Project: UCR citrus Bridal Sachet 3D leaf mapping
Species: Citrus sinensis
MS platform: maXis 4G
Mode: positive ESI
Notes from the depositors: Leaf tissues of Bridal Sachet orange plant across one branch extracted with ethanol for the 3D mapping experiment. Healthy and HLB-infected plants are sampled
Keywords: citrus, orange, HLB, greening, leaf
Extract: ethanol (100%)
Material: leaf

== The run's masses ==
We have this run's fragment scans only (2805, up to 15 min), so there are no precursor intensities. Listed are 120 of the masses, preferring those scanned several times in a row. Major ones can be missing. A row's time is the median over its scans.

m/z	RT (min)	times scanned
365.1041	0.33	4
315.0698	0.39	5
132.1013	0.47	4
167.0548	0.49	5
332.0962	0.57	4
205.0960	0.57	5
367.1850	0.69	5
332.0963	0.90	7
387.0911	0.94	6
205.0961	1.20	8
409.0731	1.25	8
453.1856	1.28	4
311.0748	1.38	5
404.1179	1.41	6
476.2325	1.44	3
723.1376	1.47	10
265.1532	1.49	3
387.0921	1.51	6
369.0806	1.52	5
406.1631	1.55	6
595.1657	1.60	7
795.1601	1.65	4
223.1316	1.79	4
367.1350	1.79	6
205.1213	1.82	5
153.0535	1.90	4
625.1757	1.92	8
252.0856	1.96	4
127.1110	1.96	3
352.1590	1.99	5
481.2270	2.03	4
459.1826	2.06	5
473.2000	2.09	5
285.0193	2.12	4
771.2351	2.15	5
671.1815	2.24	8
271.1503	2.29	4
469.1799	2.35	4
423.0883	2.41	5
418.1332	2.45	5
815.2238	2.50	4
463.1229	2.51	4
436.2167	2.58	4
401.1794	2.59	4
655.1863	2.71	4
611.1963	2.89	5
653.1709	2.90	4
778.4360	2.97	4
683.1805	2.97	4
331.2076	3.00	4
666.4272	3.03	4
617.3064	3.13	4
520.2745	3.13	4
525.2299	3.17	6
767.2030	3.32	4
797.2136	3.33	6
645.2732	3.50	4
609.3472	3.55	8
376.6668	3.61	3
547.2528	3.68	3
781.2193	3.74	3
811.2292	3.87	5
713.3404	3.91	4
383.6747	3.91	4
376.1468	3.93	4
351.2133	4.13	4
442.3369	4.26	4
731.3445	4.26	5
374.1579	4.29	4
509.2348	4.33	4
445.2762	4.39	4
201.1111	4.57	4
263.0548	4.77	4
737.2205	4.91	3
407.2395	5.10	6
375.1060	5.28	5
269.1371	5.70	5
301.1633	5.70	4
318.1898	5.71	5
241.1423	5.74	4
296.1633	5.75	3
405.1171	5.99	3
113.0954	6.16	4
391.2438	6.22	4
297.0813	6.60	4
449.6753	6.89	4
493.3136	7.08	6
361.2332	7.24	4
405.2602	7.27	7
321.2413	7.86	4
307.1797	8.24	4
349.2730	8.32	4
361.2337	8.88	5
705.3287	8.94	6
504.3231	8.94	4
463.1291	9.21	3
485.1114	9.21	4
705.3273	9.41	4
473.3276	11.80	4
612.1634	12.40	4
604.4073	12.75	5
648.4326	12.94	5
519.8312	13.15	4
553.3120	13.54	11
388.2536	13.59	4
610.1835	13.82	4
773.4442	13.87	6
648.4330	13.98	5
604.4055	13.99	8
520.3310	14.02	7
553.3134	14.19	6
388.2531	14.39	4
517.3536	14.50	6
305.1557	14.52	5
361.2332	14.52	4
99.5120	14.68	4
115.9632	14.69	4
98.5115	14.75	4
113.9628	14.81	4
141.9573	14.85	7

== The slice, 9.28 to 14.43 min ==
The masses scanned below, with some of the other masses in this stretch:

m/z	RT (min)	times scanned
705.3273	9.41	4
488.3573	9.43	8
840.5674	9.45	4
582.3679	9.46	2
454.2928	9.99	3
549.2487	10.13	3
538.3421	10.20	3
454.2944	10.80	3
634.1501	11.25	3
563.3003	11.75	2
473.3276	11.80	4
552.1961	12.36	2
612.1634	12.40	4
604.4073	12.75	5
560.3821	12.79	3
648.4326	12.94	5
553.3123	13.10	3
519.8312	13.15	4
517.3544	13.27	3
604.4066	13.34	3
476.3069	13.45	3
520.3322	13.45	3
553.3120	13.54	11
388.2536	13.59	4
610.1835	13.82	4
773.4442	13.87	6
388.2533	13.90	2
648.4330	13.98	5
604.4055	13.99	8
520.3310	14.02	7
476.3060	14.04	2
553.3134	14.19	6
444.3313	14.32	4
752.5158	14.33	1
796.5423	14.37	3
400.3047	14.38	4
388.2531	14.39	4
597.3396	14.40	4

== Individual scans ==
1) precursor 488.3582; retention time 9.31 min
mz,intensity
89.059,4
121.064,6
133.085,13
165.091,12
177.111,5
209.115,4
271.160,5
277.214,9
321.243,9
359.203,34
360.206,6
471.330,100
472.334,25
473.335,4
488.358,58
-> [M+NH4]+ of C26H46O7, probably CC(C)(C)CC(C)(C)c1ccc(OCCOCCOCCOCCOCCOCCO)cc1. Confidence 0.75. Likely class: Benzene and substituted derivatives.
Assigned peaks: 488.358 = C26H50NO7+ precursor; 471.330 = C26H47O7+ loss of NH3; 359.203 = C18H31O7+; 209.115 = C12H17O3+; 165.091 = C10H13O2+; 121.064 = C8H9O+
Structure candidates for C26H46O7 [M+NH4]+, most likely first: CC(C)(C)CC(C)(C)c1ccc(OCCOCCOCCOCCOCCOCCO)cc1 (0.75); something else (0.25)

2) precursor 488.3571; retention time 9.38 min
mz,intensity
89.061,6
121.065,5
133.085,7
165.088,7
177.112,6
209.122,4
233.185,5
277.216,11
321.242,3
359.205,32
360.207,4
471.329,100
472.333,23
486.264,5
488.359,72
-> [M+NH4]+ of C26H46O7, probably CC(C)(C)CC(C)(C)c1ccc(OCCOCCOCCOCCOCCOCCO)cc1. Confidence 0.75. Likely class: Benzene and substituted derivatives.
Assigned peaks: 488.359 = C26H50NO7+ precursor; 471.329 = C26H47O7+ loss of NH3; 359.205 = C18H31O7+; 121.065 = C8H9O+
Structure candidates for C26H46O7 [M+NH4]+, most likely first: CC(C)(C)CC(C)(C)c1ccc(OCCOCCOCCOCCOCCOCCO)cc1 (0.75); something else (0.25)

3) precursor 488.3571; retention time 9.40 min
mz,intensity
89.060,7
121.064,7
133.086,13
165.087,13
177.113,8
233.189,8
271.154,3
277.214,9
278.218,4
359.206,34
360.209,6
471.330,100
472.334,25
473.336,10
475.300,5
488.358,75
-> [M+NH4]+ of C26H46O7, probably CC(C)(C)CC(C)(C)c1ccc(OCCOCCOCCOCCOCCOCCO)cc1. Confidence 0.75. Likely class: Benzene and substituted derivatives.
Assigned peaks: 488.358 = C26H50NO7+ precursor; 471.330 = C26H47O7+ loss of NH3; 359.206 = C18H31O7+; 233.189 = C16H25O+; 121.064 = C8H9O+
Structure candidates for C26H46O7 [M+NH4]+, most likely first: CC(C)(C)CC(C)(C)c1ccc(OCCOCCOCCOCCOCCOCCO)cc1 (0.75); something else (0.25)

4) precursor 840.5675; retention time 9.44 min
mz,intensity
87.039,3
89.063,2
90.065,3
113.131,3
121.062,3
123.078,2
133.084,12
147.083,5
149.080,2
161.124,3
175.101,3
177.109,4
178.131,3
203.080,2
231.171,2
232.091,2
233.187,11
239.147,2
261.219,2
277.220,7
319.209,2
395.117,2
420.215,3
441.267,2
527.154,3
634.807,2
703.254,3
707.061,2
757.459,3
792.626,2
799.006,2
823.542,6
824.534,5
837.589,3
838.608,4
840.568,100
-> Best ion formula, uncertain: C42H82NO15+.

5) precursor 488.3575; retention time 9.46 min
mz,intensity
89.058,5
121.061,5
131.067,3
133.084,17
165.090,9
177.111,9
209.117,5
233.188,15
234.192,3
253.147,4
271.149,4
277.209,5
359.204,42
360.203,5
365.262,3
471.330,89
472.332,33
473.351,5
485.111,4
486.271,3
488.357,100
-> [M+NH4]+ of C26H46O7, probably CC(C)(C)CC(C)(C)c1ccc(OCCOCCOCCOCCOCCOCCO)cc1. Confidence 0.74. Likely class: Benzene and substituted derivatives.
Assigned peaks: 488.357 = C26H50NO7+ precursor; 471.330 = C26H47O7+ loss of NH3; 360.203 = C17H30NO7+; 359.204 = C18H31O7+; 233.188 = C16H25O+; 209.117 = C12H17O3+; 165.090 = C10H13O2+
Structure candidates for C26H46O7 [M+NH4]+, most likely first: CC(C)(C)CC(C)(C)c1ccc(OCCOCCOCCOCCOCCOCCO)cc1 (0.74); something else (0.26)

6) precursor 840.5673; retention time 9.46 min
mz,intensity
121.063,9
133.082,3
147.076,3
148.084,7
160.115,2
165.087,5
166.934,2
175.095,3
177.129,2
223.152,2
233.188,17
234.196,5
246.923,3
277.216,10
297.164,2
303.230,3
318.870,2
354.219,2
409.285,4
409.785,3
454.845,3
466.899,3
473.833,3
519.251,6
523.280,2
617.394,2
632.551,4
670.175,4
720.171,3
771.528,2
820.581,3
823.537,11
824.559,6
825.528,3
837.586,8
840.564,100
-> Best ion formula, uncertain: C42H82NO15+. A better scan would help confirm this. Confidence 0.79.
Assigned peaks: 840.564 = C42H82NO15+ precursor; 823.537 = C42H79O15+ loss of NH3; 409.285 = C31H37+; 354.219 = C26H28N+; 303.230 = C20H31O2+; 297.164 = C23H21+; 277.216 = C18H29O2+; 233.188 = C16H25O+; 223.152 = C10H23O5+; 175.095 = C8H15O4+; 121.063 = C8H9O+
Structure candidates for C42H78O15 [M+NH4]+, most likely first: Triton X-100.14, CC(C)(C)CC(C)(C)c1ccc(OCCOCCOCCOCCOCCOCCOCCOCCOCCOCCOCCOCCOCCOCCO)cc1 (0.11); CCCCCCCCc1ccc(OCCOCCOCCOCCOCCOCCOCCOCCOCCOCCOCCOCCOCCOCCO)cc1 (0.08); something else (0.81)

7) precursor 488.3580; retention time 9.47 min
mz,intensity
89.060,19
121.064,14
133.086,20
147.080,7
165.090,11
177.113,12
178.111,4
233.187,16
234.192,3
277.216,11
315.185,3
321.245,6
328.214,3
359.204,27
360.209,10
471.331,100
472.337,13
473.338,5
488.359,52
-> [M+NH4]+ of C26H46O7, probably CC(C)(C)CC(C)(C)c1ccc(OCCOCCOCCOCCOCCOCCO)cc1. Confidence 0.75. Likely class: Benzene and substituted derivatives.
Assigned peaks: 488.359 = C26H50NO7+ precursor; 471.331 = C26H47O7+ loss of NH3; 359.204 = C18H31O7+; 233.187 = C16H25O+; 165.090 = C10H13O2+; 147.080 = C10H11O+; 121.064 = C8H9O+
Structure candidates for C26H46O7 [M+NH4]+, most likely first: CC(C)(C)CC(C)(C)c1ccc(OCCOCCOCCOCCOCCOCCO)cc1 (0.75); something else (0.25)

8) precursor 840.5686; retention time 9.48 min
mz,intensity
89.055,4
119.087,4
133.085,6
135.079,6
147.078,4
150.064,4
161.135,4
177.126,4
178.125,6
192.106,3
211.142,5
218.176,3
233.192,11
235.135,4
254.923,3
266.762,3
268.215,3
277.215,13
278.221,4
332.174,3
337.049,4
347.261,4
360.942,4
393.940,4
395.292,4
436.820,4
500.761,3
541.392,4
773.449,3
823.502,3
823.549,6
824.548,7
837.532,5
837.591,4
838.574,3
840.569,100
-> Best ion formula, uncertain: C42H82NO15+. A better scan would help confirm this.

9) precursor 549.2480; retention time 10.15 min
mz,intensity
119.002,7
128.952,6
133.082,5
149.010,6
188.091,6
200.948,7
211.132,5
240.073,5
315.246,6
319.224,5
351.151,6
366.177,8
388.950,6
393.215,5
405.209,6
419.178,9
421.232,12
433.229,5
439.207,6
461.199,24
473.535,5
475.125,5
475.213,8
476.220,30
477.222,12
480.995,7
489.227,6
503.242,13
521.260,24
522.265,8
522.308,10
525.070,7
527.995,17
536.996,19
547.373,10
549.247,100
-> Best ion formula, uncertain: C33H33N4O4+.

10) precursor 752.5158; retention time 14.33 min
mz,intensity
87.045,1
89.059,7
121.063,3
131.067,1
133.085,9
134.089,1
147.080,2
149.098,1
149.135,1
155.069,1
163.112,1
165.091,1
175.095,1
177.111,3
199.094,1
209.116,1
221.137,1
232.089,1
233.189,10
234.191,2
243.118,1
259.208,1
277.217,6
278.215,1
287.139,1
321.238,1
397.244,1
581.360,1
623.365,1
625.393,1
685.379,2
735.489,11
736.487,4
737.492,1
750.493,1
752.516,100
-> Tentatively CC(C)(C)CC(C)(C)c1ccc(OCCOCCOCCOCCOCCOCCOCCOCCOCCOCCOCCOCCO)cc1 or a related isomer (C38H70O13, [M+NH4]+). Confidence 0.52.
Assigned peaks: 752.516 = C38H74NO13+ precursor; 735.489 = C38H71O13+ loss of NH3; 623.365 = C30H55O13+; 287.139 = C21H19O+; 277.217 = C18H29O2+; 233.189 = C16H25O+; 221.137 = C10H21O5+; 209.116 = C12H17O3+; 199.094 = C10H15O4+; 177.111 = C8H17O4+; 175.095 = C8H15O4+; 165.091 = C10H13O2+; 163.112 = C11H15O+; 155.069 = C8H11O3+; 147.080 = C10H11O+; 133.085 = C6H13O3+; 121.063 = C8H9O+; 89.059 = C4H9O2+; 87.045 = C4H7O2+
Structure candidates for C38H70O13 [M+NH4]+, most likely first: CC(C)(C)CC(C)(C)c1ccc(OCCOCCOCCOCCOCCOCCOCCOCCOCCOCCOCCOCCO)cc1 (0.47); CCCCCCCCc1ccc(OCCOCCOCCOCCOCCOCCOCCOCCOCCOCCOCCOCCO)cc1 (0.12); something else (0.41)

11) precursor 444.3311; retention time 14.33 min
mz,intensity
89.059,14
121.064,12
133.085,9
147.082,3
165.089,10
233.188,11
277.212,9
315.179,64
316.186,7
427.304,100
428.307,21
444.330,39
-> [M+NH4]+ of C24H42O6, probably CC(C)(C)CC(C)(C)c1ccc(OCCOCCOCCOCCOCCO)cc1. Confidence 0.75. Likely class: Benzene and substituted derivatives.
Assigned peaks: 444.330 = C24H46NO6+ precursor; 427.304 = C24H43O6+ loss of NH3; 315.179 = C16H27O6+; 233.188 = C16H25O+; 165.089 = C10H13O2+; 121.064 = C8H9O+
Structure candidates for C24H42O6 [M+NH4]+, most likely first: CC(C)(C)CC(C)(C)c1ccc(OCCOCCOCCOCCOCCO)cc1 (0.75); CCCCCC(C)(C)c1ccc(OCCOCCOCCOCCOCCO)cc1 (0.05); something else (0.20)

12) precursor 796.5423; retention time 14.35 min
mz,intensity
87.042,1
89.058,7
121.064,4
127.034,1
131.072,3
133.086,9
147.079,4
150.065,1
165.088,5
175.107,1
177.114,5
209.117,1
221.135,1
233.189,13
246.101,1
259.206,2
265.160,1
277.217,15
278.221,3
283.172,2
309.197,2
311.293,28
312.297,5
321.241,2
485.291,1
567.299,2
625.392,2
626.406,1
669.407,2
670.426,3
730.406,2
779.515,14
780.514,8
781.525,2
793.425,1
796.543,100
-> [M+NH4]+ of C40H74O14, probably Triton X-100.13, CC(C)(C)CC(C)(C)c1ccc(OCCOCCOCCOCCOCCOCCOCCOCCOCCOCCOCCOCCOCCO)cc1. Confidence 0.70.
Assigned peaks: 796.543 = C40H78NO14+ precursor; 779.515 = C40H75O14+ loss of NH3; 626.406 = C30H60NO12+; 567.299 = C26H47O13+; 485.291 = C22H45O11+; 321.241 = C20H33O3+; 311.293 = C20H39O2+; 283.172 = C12H27O7+; 277.217 = C18H29O2+; 233.189 = C16H25O+; 221.135 = C10H21O5+; 209.117 = C12H17O3+; 147.079 = C10H11O+; 133.086 = C6H13O3+; 121.064 = C8H9O+; 89.058 = C4H9O2+
Structure candidates for C40H74O14 [M+NH4]+, most likely first: Triton X-100.13, CC(C)(C)CC(C)(C)c1ccc(OCCOCCOCCOCCOCCOCCOCCOCCOCCOCCOCCOCCOCCO)cc1 (0.70); something else (0.30)

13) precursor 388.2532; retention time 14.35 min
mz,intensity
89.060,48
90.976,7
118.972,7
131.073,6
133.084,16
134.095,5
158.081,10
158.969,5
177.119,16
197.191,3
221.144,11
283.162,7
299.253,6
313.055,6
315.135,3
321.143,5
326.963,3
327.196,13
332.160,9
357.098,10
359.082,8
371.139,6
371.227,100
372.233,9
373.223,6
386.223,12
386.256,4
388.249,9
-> Tentatively Octaethylene glycol, OCCOCCOCCOCCOCCOCCOCCOCCO or a related isomer (C16H34O9, [M+NH4]+). A better scan would help confirm this. Confidence 0.70.
Assigned peaks: 388.249 = C16H38NO9+ precursor; 371.227 = C16H35O9+ loss of NH3; 158.081 = C7H12NO3+; 89.060 = C4H9O2+
Structure candidates for C16H34O9 [M+NH4]+, most likely first: Octaethylene glycol, OCCOCCOCCOCCOCCOCCOCCOCCO (0.27); something else (0.73)

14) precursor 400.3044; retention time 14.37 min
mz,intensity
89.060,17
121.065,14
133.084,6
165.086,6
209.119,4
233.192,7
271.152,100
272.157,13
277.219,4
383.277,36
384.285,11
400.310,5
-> Tentatively Triton X-45(n=4), CC(C)(C)CC(C)(C)c1ccc(OCCOCCOCCOCCO)cc1 (C22H38O5, [M+NH4]+). Confidence 0.67. Likely class: Benzene and substituted derivatives.
Assigned peaks: 383.277 = C22H39O5+ loss of NH3; 271.152 = C14H23O5+; 121.065 = C8H9O+
Structure candidates for C22H38O5 [M+NH4]+, most likely first: Triton X-45(n=4), CC(C)(C)CC(C)(C)c1ccc(OCCOCCOCCOCCO)cc1 (0.67); CCCCCC(C)(C)c1ccc(OCCOCCOCCOCCO)cc1 (0.03); something else (0.30)

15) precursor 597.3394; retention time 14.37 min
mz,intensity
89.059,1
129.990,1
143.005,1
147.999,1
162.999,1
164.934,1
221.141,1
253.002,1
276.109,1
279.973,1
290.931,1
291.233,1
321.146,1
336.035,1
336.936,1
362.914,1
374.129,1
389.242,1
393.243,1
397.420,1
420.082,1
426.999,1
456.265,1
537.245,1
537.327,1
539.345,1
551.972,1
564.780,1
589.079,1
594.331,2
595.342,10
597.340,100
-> Ion formula C30H54KO9+; adduct and structure open. Another ion of the same compound would help confirm this.

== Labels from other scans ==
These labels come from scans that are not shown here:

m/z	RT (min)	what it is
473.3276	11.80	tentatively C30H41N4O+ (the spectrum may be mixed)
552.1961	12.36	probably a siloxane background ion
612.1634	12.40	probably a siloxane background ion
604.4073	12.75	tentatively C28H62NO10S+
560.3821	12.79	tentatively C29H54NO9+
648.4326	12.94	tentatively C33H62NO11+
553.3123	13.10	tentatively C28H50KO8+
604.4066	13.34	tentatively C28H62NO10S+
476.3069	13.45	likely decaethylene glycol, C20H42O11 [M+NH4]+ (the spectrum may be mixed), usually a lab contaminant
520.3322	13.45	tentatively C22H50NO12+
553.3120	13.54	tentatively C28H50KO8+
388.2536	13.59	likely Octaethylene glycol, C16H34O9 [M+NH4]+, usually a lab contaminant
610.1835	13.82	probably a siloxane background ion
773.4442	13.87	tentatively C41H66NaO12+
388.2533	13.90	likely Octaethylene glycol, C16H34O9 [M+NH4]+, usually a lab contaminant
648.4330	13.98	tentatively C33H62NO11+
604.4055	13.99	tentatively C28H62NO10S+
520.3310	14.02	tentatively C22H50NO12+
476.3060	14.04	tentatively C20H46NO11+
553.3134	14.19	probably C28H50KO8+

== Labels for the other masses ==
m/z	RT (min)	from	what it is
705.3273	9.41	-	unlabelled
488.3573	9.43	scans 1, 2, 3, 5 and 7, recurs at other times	likely CC(C)(C)CC(C)(C)c1ccc(OCCOCCOCCOCCOCCOCCO)cc1, C26H46O7 [M+NH4]+, usually a lab contaminant (perhaps background, or a peak's tail)
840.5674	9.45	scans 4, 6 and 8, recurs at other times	tentatively C42H82NO15+ (perhaps background, or a peak's tail)
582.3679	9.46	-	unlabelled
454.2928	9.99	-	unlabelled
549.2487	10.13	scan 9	tentatively C33H33N4O4+
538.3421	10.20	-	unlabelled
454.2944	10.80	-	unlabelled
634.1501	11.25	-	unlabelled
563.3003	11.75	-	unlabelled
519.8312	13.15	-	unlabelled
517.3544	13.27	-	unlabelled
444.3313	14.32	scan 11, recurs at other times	likely CC(C)(C)CC(C)(C)c1ccc(OCCOCCOCCOCCOCCO)cc1, C24H42O6 [M+NH4]+, usually a lab contaminant (perhaps background, or a peak's tail)
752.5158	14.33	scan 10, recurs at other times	tentatively CC(C)(C)CC(C)(C)c1ccc(OCCOCCOCCOCCOCCOCCOCCOCCOCCOCCOCCOCCO)cc1 or an isomer, C38H70O13 [M+NH4]+, usually a lab contaminant (perhaps background, or a peak's tail)
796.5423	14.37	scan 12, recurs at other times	likely Triton X-100.13, C40H74O14 [M+NH4]+, usually a lab contaminant (perhaps background, or a peak's tail)
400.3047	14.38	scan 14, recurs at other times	tentatively Triton X-45(n=4), C22H38O5 [M+NH4]+, usually a lab contaminant (perhaps background, or a peak's tail)
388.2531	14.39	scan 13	tentatively Octaethylene glycol or an isomer, C16H34O9 [M+NH4]+, usually a lab contaminant
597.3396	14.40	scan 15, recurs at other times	probably C30H54KO9+ (perhaps background, or a peak's tail)